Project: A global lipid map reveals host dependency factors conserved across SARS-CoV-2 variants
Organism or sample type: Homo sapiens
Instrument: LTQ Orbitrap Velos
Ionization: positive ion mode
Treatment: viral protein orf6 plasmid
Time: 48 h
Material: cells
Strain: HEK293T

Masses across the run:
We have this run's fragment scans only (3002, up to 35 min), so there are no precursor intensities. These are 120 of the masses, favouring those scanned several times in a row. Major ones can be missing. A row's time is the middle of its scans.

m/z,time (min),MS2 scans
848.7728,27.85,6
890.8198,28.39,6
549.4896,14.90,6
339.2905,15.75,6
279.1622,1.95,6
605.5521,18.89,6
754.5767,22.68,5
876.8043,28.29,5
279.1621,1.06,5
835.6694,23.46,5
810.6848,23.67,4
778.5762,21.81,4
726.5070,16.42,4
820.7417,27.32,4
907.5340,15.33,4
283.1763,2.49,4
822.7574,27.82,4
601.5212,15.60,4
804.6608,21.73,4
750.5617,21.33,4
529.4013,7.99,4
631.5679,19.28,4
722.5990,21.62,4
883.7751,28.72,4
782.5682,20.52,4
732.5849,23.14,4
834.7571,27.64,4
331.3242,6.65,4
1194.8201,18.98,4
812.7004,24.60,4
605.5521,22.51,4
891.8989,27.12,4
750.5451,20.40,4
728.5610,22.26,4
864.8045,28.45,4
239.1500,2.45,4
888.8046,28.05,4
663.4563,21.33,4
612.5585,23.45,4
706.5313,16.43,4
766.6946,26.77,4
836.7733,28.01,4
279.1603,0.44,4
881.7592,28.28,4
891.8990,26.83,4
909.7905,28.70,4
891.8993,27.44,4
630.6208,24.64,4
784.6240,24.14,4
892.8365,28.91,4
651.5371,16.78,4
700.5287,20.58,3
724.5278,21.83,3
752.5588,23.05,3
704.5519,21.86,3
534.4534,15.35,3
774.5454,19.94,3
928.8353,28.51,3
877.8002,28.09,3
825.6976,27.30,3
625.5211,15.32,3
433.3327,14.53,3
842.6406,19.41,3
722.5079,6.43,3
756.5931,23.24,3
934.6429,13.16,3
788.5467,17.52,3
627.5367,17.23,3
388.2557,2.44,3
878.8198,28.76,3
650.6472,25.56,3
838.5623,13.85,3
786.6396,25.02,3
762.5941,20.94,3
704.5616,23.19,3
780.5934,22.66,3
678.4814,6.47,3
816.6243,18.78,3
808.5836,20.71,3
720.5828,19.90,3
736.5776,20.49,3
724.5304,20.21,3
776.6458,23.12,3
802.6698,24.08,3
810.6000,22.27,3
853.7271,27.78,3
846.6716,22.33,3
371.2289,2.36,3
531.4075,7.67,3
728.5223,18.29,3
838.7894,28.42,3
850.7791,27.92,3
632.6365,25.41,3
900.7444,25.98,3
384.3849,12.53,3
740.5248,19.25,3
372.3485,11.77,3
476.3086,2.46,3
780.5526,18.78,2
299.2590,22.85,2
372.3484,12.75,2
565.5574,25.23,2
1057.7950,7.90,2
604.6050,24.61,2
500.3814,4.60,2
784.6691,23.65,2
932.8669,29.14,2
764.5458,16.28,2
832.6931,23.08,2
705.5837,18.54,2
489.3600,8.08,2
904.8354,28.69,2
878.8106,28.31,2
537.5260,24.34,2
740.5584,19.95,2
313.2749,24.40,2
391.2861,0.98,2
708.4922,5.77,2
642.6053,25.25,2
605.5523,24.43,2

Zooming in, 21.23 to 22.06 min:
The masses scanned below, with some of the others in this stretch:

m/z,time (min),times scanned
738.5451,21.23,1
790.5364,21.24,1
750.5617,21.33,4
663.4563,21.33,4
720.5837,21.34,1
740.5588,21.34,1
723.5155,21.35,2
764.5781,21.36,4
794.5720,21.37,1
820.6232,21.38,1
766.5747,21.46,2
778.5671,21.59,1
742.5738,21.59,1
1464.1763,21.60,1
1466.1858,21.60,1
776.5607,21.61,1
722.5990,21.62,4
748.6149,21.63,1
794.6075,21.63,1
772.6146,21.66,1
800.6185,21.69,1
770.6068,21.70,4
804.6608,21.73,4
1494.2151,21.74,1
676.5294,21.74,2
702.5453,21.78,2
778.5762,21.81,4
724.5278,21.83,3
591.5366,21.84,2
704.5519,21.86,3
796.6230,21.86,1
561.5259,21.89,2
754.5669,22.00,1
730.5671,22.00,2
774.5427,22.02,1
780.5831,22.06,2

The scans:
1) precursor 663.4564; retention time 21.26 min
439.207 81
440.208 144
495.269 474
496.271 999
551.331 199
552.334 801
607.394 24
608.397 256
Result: [M+H]+ of C42H63O4P, probably Tris(2,4-di-tert-butylphenyl)phosphate, CC(C)(C)c1ccc(OP(=O)(Oc2ccc(C(C)(C)C)cc2C(C)(C)C)Oc2ccc(C(C)(C)C)cc2C(C)(C)C)c(C(C)(C)C)c1.

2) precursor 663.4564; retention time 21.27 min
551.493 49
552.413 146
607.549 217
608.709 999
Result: The ion is C42H64O4P+. This scan alone may not settle the call. Some main peaks are unassigned, so the spectrum may be mixed.

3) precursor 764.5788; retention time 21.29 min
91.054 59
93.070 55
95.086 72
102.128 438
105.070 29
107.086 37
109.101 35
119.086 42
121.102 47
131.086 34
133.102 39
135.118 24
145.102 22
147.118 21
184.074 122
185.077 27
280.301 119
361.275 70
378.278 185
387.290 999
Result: By mass alone: 102.128 C6H16N+, 95.086 C7H11+, 93.070 C7H9+, 91.054 C7H7+.

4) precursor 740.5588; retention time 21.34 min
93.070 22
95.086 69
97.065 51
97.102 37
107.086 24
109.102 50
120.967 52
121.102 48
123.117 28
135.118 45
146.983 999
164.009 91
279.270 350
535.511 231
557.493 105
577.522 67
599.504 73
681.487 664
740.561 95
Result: C40H80NNaO7P+; most likely C40H80NO7P as [M+Na]+. No structure assigned. Confidence 0.88.
Annotated peaks: 95.086 C7H11+ | 97.065 C6H9O+ | 109.102 C8H13+ | 121.102 C9H13+ | 135.118 C10H15+ | 146.983 C2H5NaO4P+ | 164.009 C2H8NNaO4P+ | 279.270 C19H35O+ | 535.511 C35H67O3+ | 577.522 C37H69O4+ | 681.487 C37H71NaO7P+ (loss of C3H9N) | 740.561 C40H80NNaO7P+ precursor

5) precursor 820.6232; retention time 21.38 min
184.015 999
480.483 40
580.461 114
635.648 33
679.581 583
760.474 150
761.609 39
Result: Ion formula probably C48H87NO7P+. This scan alone may not settle the call.

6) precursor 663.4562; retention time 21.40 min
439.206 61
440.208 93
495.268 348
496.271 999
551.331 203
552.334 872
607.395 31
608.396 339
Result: [M+H]+ of C42H63O4P, probably Tris(2,4-di-tert-butylphenyl)phosphate, CC(C)(C)c1ccc(OP(=O)(Oc2ccc(C(C)(C)C)cc2C(C)(C)C)Oc2ccc(C(C)(C)C)cc2C(C)(C)C)c(C(C)(C)C)c1.

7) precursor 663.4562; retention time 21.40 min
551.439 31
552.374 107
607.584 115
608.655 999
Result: The ion is C42H64O4P+. This scan alone may not settle the call. Some main peaks are unassigned, so the spectrum may be mixed.

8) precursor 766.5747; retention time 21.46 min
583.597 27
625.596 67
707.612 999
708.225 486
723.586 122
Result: Ion formula probably C44H81NO7P+. This scan alone may not settle the call.

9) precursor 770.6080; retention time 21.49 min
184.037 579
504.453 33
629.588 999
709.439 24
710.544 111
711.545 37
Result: Ion formula probably C44H85NO7P+.
Annotated peaks: 184.037 C4H11NO5P+ | 629.588 C42H77O3+

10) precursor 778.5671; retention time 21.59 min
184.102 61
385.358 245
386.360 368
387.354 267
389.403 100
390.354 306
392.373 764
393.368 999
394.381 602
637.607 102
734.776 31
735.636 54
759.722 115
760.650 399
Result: Ion formula probably C45H79NO7P+. The selected precursor is its M+2 isotope peak.

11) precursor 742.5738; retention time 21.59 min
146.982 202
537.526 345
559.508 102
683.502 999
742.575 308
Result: Ion formula probably C40H82NNaO7P+. Confidence 0.71.
Annotated peaks: 146.982 C2H5NaO4P+ | 537.526 C35H69O3+ | 559.508 C35H68NaO3+ | 683.502 C37H73NaO7P+ (loss of C3H9N) | 742.575 C40H82NNaO7P+ precursor

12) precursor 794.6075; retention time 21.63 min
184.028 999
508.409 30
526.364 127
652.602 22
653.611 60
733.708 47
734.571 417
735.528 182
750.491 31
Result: Ion formula probably C46H85NO7P+. This scan alone may not settle the call.

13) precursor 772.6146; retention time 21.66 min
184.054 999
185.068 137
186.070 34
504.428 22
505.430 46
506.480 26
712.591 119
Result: Ion formula probably C44H85NO7P+. The selected precursor is its M+2 isotope peak. Confidence 0.80.

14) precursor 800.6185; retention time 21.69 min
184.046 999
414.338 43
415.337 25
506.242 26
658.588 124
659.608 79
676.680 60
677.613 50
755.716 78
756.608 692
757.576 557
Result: Ion formula probably C45H87NO8P+. This scan alone may not settle the call. Confidence 0.71.
Annotated peaks: 414.338 C27H44NO2+ | 757.576 C43H82O8P+ (loss of C2H5N)

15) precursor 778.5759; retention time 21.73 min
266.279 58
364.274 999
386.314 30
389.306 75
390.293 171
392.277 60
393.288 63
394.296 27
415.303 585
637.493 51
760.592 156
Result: Ion formula probably C45H81NO7P+. This scan alone may not settle the call.

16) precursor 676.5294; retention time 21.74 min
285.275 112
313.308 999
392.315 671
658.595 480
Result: Ion formula probably C37H75NO7P+. This scan alone may not settle the call.

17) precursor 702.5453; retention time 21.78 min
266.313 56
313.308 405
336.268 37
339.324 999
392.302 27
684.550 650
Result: The ion is C39H77NO7P+. This scan alone may not settle the call.

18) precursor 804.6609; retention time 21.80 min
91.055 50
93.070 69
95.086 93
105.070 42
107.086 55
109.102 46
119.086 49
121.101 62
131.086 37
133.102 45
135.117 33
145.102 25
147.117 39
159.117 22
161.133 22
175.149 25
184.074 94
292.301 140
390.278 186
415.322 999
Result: By mass alone: 121.101 C9H13+, 107.086 C8H11+, 95.086 C7H11+, 93.070 C7H9+.

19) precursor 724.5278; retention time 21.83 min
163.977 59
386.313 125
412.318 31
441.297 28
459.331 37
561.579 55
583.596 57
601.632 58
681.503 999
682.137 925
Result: The ion is C39H76NNaO7P+. This scan alone may not settle the call.

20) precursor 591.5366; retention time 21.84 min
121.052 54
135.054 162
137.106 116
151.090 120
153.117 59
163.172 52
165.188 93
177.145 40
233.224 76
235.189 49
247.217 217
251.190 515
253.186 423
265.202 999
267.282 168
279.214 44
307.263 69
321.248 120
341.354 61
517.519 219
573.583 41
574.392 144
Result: Ion formula probably C38H71O4+. This scan alone may not settle the call. Some main peaks are unassigned, so the spectrum may be mixed.

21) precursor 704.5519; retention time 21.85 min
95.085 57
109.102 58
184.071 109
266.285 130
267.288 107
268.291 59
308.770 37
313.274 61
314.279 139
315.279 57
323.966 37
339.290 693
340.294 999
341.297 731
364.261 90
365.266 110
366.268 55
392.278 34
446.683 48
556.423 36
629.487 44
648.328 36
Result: By mass alone: 109.102 C8H13+, 95.085 C7H11+.

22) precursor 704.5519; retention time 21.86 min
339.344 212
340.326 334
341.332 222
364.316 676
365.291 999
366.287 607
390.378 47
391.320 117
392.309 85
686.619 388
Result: Ion formula probably C39H77NO7P+. The selected precursor is its M+2 isotope peak.

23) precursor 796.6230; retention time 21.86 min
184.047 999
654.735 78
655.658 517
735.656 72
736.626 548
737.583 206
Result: Ion formula probably C46H87NO7P+. This scan alone may not settle the call.

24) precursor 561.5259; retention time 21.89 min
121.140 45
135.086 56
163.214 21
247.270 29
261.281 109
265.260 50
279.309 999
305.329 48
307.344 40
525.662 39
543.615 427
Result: Ion formula probably C37H69O3+. This scan alone may not settle the call. Some main peaks are unassigned, so the spectrum may be mixed.

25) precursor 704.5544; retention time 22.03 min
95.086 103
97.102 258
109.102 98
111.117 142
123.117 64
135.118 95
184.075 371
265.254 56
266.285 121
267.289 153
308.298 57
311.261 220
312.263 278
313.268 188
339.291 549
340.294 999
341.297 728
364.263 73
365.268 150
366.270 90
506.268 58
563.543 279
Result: By mass alone: 135.118 C10H15+, 123.117 C9H15+, 111.117 C8H15+, 109.102 C8H13+, 97.102 C7H13+, 95.086 C7H11+.

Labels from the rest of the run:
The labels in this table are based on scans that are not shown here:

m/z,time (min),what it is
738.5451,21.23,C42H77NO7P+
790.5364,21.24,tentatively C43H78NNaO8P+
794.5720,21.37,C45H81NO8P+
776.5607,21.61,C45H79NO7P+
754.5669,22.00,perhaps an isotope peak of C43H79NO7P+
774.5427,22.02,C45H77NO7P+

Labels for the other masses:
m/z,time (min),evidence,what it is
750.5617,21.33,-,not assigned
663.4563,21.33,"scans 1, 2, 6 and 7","likely Tris(2,4-di-tert-butylphenyl)phosphate, C42H63O4P [M+H]+, usually a lab contaminant"
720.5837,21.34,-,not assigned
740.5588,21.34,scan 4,probably C40H80NO7P [M+Na]+
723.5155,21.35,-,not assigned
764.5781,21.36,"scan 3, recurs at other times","not assigned (perhaps background, or a peak's tail)"
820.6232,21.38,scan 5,tentatively C48H87NO7P+
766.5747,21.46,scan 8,tentatively C44H81NO7P+
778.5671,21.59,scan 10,perhaps an isotope peak of C45H79NO7P+
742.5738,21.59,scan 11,tentatively C40H82NNaO7P+
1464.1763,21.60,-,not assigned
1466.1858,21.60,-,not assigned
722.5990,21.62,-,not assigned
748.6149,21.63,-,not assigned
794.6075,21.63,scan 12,tentatively C46H85NO7P+
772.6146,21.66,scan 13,perhaps an isotope peak of C44H85NO7P+
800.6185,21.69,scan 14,tentatively C45H87NO8P+
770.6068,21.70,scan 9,tentatively C44H85NO7P+
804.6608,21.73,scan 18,not assigned
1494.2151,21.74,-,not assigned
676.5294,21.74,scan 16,tentatively C37H75NO7P+
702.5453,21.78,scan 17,probably C39H77NO7P+
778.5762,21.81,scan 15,tentatively C45H81NO7P+
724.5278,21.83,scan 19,probably C39H76NNaO7P+
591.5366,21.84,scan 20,tentatively C38H71O4+ (the spectrum may be mixed)
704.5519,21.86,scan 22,perhaps an isotope peak of C39H77NO7P+
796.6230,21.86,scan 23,tentatively C46H87NO7P+
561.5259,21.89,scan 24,tentatively C37H69O3+ (the spectrum may be mixed)
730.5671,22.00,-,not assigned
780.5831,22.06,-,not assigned